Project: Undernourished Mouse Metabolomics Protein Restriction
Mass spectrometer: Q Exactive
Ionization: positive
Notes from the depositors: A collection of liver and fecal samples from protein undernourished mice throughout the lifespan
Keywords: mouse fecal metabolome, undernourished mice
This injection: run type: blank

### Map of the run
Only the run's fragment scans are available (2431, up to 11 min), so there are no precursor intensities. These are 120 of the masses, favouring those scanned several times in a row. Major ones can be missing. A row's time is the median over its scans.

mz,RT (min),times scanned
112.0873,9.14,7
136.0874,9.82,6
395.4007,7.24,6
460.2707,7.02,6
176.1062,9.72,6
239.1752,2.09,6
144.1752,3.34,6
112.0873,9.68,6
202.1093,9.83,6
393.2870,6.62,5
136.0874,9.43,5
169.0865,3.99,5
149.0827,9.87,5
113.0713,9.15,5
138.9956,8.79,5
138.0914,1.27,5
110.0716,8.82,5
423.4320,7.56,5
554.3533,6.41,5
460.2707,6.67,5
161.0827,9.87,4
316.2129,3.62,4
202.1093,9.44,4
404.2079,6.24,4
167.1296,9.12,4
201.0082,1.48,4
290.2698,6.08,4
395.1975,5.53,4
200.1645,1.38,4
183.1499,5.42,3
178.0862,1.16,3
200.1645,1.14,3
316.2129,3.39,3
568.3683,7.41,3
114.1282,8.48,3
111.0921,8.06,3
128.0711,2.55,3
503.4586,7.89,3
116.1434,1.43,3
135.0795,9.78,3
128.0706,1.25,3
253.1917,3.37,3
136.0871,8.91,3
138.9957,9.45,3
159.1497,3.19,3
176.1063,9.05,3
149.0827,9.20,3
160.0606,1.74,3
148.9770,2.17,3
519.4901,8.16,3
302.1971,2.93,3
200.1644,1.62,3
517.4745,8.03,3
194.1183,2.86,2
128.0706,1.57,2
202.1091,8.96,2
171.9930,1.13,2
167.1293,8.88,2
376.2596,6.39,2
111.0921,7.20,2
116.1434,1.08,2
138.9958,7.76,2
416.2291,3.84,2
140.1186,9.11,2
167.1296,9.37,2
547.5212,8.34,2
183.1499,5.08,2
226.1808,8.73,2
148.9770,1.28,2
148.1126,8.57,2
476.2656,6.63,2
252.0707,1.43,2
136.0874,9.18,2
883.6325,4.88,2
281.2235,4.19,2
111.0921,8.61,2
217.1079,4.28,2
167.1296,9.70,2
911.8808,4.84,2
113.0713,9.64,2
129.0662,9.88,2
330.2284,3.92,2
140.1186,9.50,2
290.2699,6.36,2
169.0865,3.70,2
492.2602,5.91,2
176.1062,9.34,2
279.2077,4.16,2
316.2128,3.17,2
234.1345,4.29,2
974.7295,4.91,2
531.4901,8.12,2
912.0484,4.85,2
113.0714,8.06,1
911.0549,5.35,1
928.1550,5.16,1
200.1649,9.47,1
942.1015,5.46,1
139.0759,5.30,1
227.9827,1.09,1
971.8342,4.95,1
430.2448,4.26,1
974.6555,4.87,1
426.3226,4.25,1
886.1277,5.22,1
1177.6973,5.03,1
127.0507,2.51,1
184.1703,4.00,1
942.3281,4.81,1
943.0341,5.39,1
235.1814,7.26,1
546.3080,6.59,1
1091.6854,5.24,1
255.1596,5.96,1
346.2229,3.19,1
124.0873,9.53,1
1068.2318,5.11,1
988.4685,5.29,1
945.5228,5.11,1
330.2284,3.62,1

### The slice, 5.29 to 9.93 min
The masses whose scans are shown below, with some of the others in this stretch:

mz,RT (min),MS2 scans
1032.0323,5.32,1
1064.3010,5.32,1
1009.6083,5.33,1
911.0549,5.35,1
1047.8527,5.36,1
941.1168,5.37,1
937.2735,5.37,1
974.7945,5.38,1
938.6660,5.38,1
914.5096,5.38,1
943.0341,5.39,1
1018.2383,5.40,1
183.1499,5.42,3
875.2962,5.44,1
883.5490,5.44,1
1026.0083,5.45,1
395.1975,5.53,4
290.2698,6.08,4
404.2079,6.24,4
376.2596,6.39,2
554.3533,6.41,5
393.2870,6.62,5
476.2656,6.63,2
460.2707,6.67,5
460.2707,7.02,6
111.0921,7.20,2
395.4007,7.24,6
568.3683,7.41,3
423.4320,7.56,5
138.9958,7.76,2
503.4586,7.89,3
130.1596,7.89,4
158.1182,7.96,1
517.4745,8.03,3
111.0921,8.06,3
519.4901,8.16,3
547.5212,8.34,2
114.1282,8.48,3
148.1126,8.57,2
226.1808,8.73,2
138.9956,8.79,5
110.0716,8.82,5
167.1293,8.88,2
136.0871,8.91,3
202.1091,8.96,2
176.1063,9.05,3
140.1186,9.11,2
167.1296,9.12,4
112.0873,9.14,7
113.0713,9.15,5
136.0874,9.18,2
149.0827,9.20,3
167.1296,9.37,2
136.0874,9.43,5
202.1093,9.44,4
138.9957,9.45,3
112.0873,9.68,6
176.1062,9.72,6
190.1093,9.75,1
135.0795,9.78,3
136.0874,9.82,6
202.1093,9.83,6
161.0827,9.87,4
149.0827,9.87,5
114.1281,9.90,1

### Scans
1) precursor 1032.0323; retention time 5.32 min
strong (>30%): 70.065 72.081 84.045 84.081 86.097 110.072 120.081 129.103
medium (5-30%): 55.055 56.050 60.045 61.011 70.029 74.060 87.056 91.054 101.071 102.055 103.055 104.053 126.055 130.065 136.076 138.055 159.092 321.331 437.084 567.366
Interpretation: Small ions: 159.092 C10H11N2+, 138.055 C7H8NO2+, 136.076 C8H10NO+, 130.065 C9H8N+, 129.103 C6H13N2O+, 126.055 C6H8NO2+, 120.081 C8H10N+, 103.055 C8H7+, 102.055 C4H8NO2+, 101.071 C4H9N2O+, 91.054 C7H7+, 87.056 C3H7N2O+, 86.097 C5H12N+, 84.081 C5H10N+, 84.045 C4H6NO+, 74.060 C3H8NO+, 72.081 C4H10N+, 70.065 C4H8N+, 70.029 C3H4NO+, 60.045 C2H6NO+, 56.050 C3H6N+, 55.055 C4H7+.

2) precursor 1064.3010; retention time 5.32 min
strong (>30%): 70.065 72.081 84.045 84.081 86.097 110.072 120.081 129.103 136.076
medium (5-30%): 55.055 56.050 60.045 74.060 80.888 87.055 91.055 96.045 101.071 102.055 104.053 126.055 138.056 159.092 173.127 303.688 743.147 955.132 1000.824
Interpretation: Small ions: 159.092 C10H11N2+, 138.056 C7H8NO2+, 136.076 C8H10NO+, 129.103 C6H13N2O+, 126.055 C6H8NO2+, 120.081 C8H10N+, 102.055 C4H8NO2+, 101.071 C4H9N2O+, 96.045 C5H6NO+, 91.055 C7H7+, 87.055 C3H7N2O+, 86.097 C5H12N+, 84.081 C5H10N+, 84.045 C4H6NO+, 74.060 C3H8NO+, 72.081 C4H10N+, 70.065 C4H8N+, 60.045 C2H6NO+, 56.050 C3H6N+, 55.055 C4H7+.

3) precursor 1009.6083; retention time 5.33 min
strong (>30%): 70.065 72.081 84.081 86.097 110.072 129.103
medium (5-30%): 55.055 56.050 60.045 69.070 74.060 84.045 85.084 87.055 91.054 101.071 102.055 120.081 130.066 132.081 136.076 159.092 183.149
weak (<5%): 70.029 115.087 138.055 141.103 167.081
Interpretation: Small ions: 159.092 C10H11N2+, 136.076 C8H10NO+, 132.081 C9H10N+, 130.066 C9H8N+, 129.103 C6H13N2O+, 120.081 C8H10N+, 102.055 C4H8NO2+, 101.071 C4H9N2O+, 91.054 C7H7+, 87.055 C3H7N2O+, 86.097 C5H12N+, 84.081 C5H10N+, 84.045 C4H6NO+, 74.060 C3H8NO+, 72.081 C4H10N+, 70.065 C4H8N+, 69.070 C5H9+, 60.045 C2H6NO+, 56.050 C3H6N+, 55.055 C4H7+.

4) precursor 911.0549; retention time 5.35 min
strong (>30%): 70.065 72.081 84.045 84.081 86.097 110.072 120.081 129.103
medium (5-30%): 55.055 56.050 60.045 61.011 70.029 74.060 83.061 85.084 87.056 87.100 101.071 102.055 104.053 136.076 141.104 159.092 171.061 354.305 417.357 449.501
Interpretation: Small ions: 159.092 C10H11N2+, 136.076 C8H10NO+, 129.103 C6H13N2O+, 120.081 C8H10N+, 102.055 C4H8NO2+, 101.071 C4H9N2O+, 87.056 C3H7N2O+, 86.097 C5H12N+, 84.081 C5H10N+, 84.045 C4H6NO+, 83.061 C4H7N2+, 74.060 C3H8NO+, 72.081 C4H10N+, 70.065 C4H8N+, 70.029 C3H4NO+, 60.045 C2H6NO+, 56.050 C3H6N+, 55.055 C4H7+.

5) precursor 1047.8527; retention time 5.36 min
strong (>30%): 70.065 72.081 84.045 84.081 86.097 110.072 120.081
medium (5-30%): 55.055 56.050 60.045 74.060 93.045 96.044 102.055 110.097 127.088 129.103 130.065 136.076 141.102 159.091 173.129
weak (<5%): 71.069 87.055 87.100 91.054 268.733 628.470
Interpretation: Small ions: 159.091 C10H11N2+, 136.076 C8H10NO+, 130.065 C9H8N+, 129.103 C6H13N2O+, 127.088 C6H11N2O+, 120.081 C8H10N+, 110.097 C7H12N+, 110.072 C5H8N3+, 102.055 C4H8NO2+, 93.045 C5H5N2+, 86.097 C5H12N+, 84.081 C5H10N+, 84.045 C4H6NO+, 74.060 C3H8NO+, 72.081 C4H10N+, 70.065 C4H8N+, 60.045 C2H6NO+, 56.050 C3H6N+, 55.055 C4H7+.

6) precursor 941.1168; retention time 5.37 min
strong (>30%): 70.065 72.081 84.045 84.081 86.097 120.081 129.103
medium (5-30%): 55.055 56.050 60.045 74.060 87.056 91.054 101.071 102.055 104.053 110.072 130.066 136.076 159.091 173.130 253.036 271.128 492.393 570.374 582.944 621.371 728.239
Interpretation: Small ions: 136.076 C8H10NO+, 130.066 C9H8N+, 129.103 C6H13N2O+, 120.081 C8H10N+, 102.055 C4H8NO2+, 101.071 C4H9N2O+, 91.054 C7H7+, 87.056 C3H7N2O+, 86.097 C5H12N+, 84.081 C5H10N+, 84.045 C4H6NO+, 74.060 C3H8NO+, 72.081 C4H10N+, 70.065 C4H8N+, 60.045 C2H6NO+, 56.050 C3H6N+, 55.055 C4H7+.

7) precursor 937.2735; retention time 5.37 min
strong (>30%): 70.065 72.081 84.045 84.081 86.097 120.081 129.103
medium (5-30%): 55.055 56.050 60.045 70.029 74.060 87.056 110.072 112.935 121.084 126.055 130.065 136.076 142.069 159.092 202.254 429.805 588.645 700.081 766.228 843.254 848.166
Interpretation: Small ions: 159.092 C10H11N2+, 130.065 C9H8N+, 129.103 C6H13N2O+, 120.081 C8H10N+, 110.072 C5H8N3+, 87.056 C3H7N2O+, 86.097 C5H12N+, 84.081 C5H10N+, 84.045 C4H6NO+, 74.060 C3H8NO+, 72.081 C4H10N+, 70.065 C4H8N+, 70.029 C3H4NO+, 60.045 C2H6NO+, 56.050 C3H6N+, 55.055 C4H7+.

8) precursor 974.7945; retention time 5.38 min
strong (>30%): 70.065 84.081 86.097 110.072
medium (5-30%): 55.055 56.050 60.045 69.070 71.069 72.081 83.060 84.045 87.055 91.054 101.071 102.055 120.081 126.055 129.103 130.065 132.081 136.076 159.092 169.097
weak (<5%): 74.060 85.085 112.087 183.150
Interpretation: Small ions: 159.092 C10H11N2+, 136.076 C8H10NO+, 132.081 C9H10N+, 130.065 C9H8N+, 129.103 C6H13N2O+, 126.055 C6H8NO2+, 120.081 C8H10N+, 102.055 C4H8NO2+, 101.071 C4H9N2O+, 91.054 C7H7+, 87.055 C3H7N2O+, 86.097 C5H12N+, 84.081 C5H10N+, 84.045 C4H6NO+, 83.060 C4H7N2+, 72.081 C4H10N+, 70.065 C4H8N+, 69.070 C5H9+, 60.045 C2H6NO+, 56.050 C3H6N+, 55.055 C4H7+.

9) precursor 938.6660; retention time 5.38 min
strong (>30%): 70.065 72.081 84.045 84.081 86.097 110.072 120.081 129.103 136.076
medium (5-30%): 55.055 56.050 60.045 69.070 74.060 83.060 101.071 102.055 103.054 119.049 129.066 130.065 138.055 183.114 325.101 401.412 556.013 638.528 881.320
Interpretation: Small ions: 136.076 C8H10NO+, 130.065 C9H8N+, 129.103 C6H13N2O+, 129.066 C5H9N2O2+, 120.081 C8H10N+, 103.054 C8H7+, 102.055 C4H8NO2+, 101.071 C4H9N2O+, 86.097 C5H12N+, 84.081 C5H10N+, 84.045 C4H6NO+, 83.060 C4H7N2+, 74.060 C3H8NO+, 72.081 C4H10N+, 70.065 C4H8N+, 69.070 C5H9+, 60.045 C2H6NO+, 56.050 C3H6N+, 55.055 C4H7+.

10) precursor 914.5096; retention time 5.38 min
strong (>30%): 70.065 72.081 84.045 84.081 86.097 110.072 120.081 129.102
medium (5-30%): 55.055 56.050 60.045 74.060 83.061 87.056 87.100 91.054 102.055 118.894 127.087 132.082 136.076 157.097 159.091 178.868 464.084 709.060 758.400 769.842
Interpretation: Small ions: 159.091 C10H11N2+, 136.076 C8H10NO+, 127.087 C6H11N2O+, 120.081 C8H10N+, 102.055 C4H8NO2+, 91.054 C7H7+, 87.056 C3H7N2O+, 86.097 C5H12N+, 84.081 C5H10N+, 84.045 C4H6NO+, 83.061 C4H7N2+, 74.060 C3H8NO+, 72.081 C4H10N+, 70.065 C4H8N+, 60.045 C2H6NO+, 56.050 C3H6N+, 55.055 C4H7+.

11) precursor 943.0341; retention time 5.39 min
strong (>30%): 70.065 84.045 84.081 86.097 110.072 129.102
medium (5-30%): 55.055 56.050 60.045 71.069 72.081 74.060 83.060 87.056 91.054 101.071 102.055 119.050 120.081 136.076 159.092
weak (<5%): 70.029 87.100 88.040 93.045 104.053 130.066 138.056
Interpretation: Small ions: 159.092 C10H11N2+, 136.076 C8H10NO+, 129.102 C6H13N2O+, 120.081 C8H10N+, 110.072 C5H8N3+, 102.055 C4H8NO2+, 101.071 C4H9N2O+, 91.054 C7H7+, 87.056 C3H7N2O+, 86.097 C5H12N+, 84.081 C5H10N+, 84.045 C4H6NO+, 83.060 C4H7N2+, 74.060 C3H8NO+, 72.081 C4H10N+, 70.065 C4H8N+, 60.045 C2H6NO+, 56.050 C3H6N+, 55.055 C4H7+.

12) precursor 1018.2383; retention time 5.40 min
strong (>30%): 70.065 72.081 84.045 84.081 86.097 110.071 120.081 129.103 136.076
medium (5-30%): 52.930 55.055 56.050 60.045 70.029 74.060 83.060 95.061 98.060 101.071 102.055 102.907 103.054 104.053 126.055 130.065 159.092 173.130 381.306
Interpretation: Small ions: 159.092 C10H11N2+, 136.076 C8H10NO+, 130.065 C9H8N+, 129.103 C6H13N2O+, 120.081 C8H10N+, 110.071 C5H8N3+, 103.054 C8H7+, 102.055 C4H8NO2+, 101.071 C4H9N2O+, 98.060 C5H8NO+, 95.061 C5H7N2+, 86.097 C5H12N+, 84.081 C5H10N+, 84.045 C4H6NO+, 83.060 C4H7N2+, 74.060 C3H8NO+, 72.081 C4H10N+, 70.065 C4H8N+, 70.029 C3H4NO+, 60.045 C2H6NO+, 56.050 C3H6N+, 55.055 C4H7+.

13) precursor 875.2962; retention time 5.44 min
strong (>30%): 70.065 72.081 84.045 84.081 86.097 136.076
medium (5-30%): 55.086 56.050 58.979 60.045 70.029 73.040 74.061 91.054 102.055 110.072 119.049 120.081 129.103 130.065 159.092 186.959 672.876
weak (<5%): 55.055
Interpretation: Small ions: 159.092 C10H11N2+, 136.076 C8H10NO+, 130.065 C9H8N+, 129.103 C6H13N2O+, 120.081 C8H10N+, 110.072 C5H8N3+, 102.055 C4H8NO2+, 91.054 C7H7+, 86.097 C5H12N+, 84.081 C5H10N+, 84.045 C4H6NO+, 74.061 C3H8NO+, 73.040 C2H5N2O+, 72.081 C4H10N+, 70.065 C4H8N+, 70.029 C3H4NO+, 60.045 C2H6NO+, 56.050 C3H6N+.

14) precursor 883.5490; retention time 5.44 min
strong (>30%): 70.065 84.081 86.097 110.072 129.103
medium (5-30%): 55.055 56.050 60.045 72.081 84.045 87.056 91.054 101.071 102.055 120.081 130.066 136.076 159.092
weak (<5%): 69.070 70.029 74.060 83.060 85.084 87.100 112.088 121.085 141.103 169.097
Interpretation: Small ions: 159.092 C10H11N2+, 136.076 C8H10NO+, 130.066 C9H8N+, 129.103 C6H13N2O+, 120.081 C8H10N+, 102.055 C4H8NO2+, 101.071 C4H9N2O+, 91.054 C7H7+, 87.056 C3H7N2O+, 86.097 C5H12N+, 84.081 C5H10N+, 84.045 C4H6NO+, 72.081 C4H10N+, 70.065 C4H8N+, 60.045 C2H6NO+, 56.050 C3H6N+, 55.055 C4H7+.

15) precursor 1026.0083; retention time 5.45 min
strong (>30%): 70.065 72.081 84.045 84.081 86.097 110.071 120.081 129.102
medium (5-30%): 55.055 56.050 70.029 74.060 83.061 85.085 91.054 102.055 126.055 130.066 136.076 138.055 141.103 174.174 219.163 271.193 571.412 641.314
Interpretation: Small ions: 141.103 C7H13N2O+, 130.066 C9H8N+, 129.102 C6H13N2O+, 126.055 C6H8NO2+, 120.081 C8H10N+, 110.071 C5H8N3+, 102.055 C4H8NO2+, 91.054 C7H7+, 86.097 C5H12N+, 84.081 C5H10N+, 84.045 C4H6NO+, 83.061 C4H7N2+, 74.060 C3H8NO+, 72.081 C4H10N+, 70.065 C4H8N+, 70.029 C3H4NO+, 56.050 C3H6N+, 55.055 C4H7+.

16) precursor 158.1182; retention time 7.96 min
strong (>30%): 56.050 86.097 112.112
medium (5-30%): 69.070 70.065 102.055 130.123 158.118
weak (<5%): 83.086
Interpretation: Likely formula C8H15NO2 ([M+H]+, ion C8H16NO2+).
Annotated peaks: 56.050 C3H6N+; 69.070 C5H9+ (C3H7NO2 lost); 70.065 C4H8N+ (C4H8O2 lost); 86.097 C5H12N+ (C3H4O2 lost); 102.055 C4H8NO2+ (C4H8 lost); 112.112 C7H14N+ (CH2O2 lost); 130.123 C7H16NO+ (CO lost); 158.118 C8H16NO2+ (precursor)
Ranked candidates for C8H15NO2 [M+H]+: 2-(ethenylamino)-4-methylpentanoic acid, C=CNC(CC(C)C)C(=O)O (13%); 2-methyl-4-(2-methylpropyl)-1,3-oxazolidin-5-one, CC(C)CC1NC(C)OC1=O (4%); other (83%)

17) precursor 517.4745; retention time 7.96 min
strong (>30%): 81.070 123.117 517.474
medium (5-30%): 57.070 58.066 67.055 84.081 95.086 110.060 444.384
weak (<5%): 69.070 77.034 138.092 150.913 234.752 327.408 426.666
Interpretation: Likely formula C33H60N2O2 ([M+H]+, ion C33H61N2O2+).
Annotated peaks: 57.070 C4H9+; 58.066 C3H8N+; 67.055 C5H7+; 69.070 C5H9+; 81.070 C6H9+; 84.081 C5H10N+; 95.086 C7H11+; 110.060 C6H8NO+; 123.117 C9H15+; 138.092 C8H12NO+; 444.384 C29H50NO2+ (C4H11N lost); 517.474 C33H61N2O2+ (precursor)
Ranked candidates for C33H60N2O2 [M+H]+: CCCCCCCCCCCCCCCCCCC=CC1CC(=O)N(C2CC(C)(C)NC(C)(C)C2)C1=O (in silico) (12%); other (88%)

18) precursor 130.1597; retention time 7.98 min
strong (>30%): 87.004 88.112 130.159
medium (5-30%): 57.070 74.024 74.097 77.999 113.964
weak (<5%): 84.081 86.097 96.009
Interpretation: Composition C8H20N+; not identified further. Class: Organonitrogen compounds. May be an in-source fragment.
Annotated peaks: 57.070 C4H9+ (C4H11N lost); 74.097 C4H12N+ (C4H8 lost); 86.097 C5H12N+ (C3H8 lost); 88.112 C5H14N+ (C3H6 lost); 130.159 C8H20N+ (precursor)

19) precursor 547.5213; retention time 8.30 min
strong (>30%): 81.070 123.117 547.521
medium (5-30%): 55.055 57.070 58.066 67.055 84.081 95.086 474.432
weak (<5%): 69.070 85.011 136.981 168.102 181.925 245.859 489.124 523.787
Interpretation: Composition C35H67N2O2+; not identified further.
Annotated peaks: 55.055 C4H7+; 57.070 C4H9+; 58.066 C3H8N+; 67.055 C5H7+; 69.070 C5H9+; 81.070 C6H9+; 84.081 C5H10N+; 95.086 C7H11+; 123.117 C9H15+; 168.102 C9H14NO2+; 474.432 C31H56NO2+ (C4H11N lost); 547.521 C35H67N2O2+ (precursor)

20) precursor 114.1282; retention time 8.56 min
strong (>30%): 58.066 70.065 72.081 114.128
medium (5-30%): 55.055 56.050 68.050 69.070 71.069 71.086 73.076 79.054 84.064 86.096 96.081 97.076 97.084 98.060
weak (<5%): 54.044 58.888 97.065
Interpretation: Likely formula C7H15N ([M+H]+, ion C7H16N+).
Annotated peaks: 55.055 C4H7+ (C3H9N lost); 56.050 C3H6N+ (C4H10 lost); 58.066 C3H8N+ (C4H8 lost); 69.070 C5H9+ (C2H7N lost); 70.065 C4H8N+ (C3H8 lost); 71.086 C5H11+ (C2H5N lost); 72.081 C4H10N+ (C3H6 lost); 86.096 C5H12N+ (C2H4 lost); 114.128 C7H16N+ (precursor)

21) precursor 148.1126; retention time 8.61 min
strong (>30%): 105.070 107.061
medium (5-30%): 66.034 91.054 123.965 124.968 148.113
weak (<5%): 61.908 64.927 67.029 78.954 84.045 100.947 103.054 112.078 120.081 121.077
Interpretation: Composition C10H14N+; not identified further.
Annotated peaks: 66.034 C4H4N+ (C6H10 lost); 91.054 C7H7+ (C3H7N lost); 103.054 C8H7+ (C2H7N lost); 105.070 C8H9+ (C2H5N lost); 148.113 C10H14N+ (precursor)
Ranked candidates for C10H13N [M+H]+: N-(2-phenylethyl)ethanimine, CC=NCCc1ccccc1 (9%); 1-(2-phenylethyl)aziridine, c1ccc(CCN2CC2)cc1 (9%); other (82%)

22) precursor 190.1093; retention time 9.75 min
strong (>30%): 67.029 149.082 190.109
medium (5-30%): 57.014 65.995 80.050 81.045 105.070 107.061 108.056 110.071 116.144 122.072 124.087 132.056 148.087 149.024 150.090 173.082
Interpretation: Composition C9H12N5+; not identified further.
Annotated peaks: 67.029 C3H3N2+; 80.050 C5H6N+; 81.045 C4H5N2+; 107.061 C6H7N2+ (C3H5N3 lost); 108.056 C5H6N3+ (C4H6N2 lost); 110.071 C5H8N3+ (C4H4N2 lost); 122.072 C6H8N3+ (C3H4N2 lost); 124.087 C6H10N3+ (C3H2N2 lost); 132.056 C7H6N3+ (C2H6N2 lost); 148.087 C8H10N3+ (CH2N2 lost); 149.082 C7H9N4+ (C2H3N lost); 150.090 C7H10N4+•; 173.082 C9H9N4+ (NH3 lost); 190.109 C9H12N5+ (precursor)

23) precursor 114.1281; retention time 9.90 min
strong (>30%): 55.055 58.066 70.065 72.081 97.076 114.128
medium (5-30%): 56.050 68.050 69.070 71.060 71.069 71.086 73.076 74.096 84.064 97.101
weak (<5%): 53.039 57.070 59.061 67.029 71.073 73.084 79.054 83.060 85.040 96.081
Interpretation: Likely formula C7H15N ([M+H]+, ion C7H16N+).
Annotated peaks: 55.055 C4H7+ (C3H9N lost); 56.050 C3H6N+ (C4H10 lost); 58.066 C3H8N+ (C4H8 lost); 69.070 C5H9+ (C2H7N lost); 70.065 C4H8N+ (C3H8 lost); 71.086 C5H11+ (C2H5N lost); 72.081 C4H10N+ (C3H6 lost); 74.096 C4H12N+ (C3H4 lost); 97.101 C7H13+ (NH3 lost); 114.128 C7H16N+ (precursor)

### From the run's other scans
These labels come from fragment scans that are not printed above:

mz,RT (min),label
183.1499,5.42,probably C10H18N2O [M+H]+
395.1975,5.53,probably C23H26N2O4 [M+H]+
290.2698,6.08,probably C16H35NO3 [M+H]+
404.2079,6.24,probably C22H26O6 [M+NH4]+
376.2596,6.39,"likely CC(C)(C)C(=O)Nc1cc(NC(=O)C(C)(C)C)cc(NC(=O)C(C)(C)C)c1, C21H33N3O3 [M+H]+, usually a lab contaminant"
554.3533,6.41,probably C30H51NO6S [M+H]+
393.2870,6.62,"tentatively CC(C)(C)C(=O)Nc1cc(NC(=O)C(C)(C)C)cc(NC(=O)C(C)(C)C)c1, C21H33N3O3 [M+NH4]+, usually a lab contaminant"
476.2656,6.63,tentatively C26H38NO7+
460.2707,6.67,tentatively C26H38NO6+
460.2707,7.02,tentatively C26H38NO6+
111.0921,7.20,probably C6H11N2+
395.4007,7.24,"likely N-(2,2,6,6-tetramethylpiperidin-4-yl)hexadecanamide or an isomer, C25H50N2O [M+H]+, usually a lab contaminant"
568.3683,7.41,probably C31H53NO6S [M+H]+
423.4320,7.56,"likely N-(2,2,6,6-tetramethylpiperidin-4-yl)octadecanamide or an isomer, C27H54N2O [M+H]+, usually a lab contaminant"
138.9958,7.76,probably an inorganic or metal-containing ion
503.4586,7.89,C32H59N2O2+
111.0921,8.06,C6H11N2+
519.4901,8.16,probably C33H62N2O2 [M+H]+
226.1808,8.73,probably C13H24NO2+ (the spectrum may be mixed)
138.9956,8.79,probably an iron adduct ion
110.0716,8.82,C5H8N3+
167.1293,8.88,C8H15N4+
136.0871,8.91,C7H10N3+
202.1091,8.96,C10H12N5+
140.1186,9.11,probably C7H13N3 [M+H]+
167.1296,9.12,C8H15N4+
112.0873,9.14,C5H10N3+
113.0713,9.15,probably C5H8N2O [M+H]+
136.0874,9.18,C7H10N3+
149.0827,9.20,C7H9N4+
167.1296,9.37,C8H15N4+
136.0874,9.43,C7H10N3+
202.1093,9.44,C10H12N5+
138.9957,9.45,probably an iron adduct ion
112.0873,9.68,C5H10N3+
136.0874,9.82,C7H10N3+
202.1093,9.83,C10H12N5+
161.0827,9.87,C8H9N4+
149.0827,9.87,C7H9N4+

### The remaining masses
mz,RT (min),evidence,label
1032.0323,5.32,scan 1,unlabelled
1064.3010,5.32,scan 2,unlabelled
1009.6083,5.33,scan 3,unlabelled
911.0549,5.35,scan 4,unlabelled
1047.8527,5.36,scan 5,unlabelled
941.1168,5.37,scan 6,unlabelled
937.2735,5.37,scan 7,unlabelled
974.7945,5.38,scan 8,unlabelled
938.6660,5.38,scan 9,unlabelled
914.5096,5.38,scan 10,unlabelled
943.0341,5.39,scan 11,unlabelled
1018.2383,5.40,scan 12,unlabelled
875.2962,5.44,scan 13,unlabelled
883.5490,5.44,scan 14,unlabelled
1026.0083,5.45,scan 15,unlabelled
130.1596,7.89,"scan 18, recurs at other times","C8H20N+ (perhaps background, or a peak's tail)"
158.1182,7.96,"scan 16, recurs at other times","probably C8H15NO2 [M+H]+ (perhaps background, or a peak's tail)"
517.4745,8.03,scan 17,probably C33H60N2O2 [M+H]+
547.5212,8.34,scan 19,C35H67N2O2+
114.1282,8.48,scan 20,probably C7H15N [M+H]+
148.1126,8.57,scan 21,C10H14N+
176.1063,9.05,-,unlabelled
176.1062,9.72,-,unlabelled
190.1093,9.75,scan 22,C9H12N5+
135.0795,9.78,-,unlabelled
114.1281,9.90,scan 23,probably C7H15N [M+H]+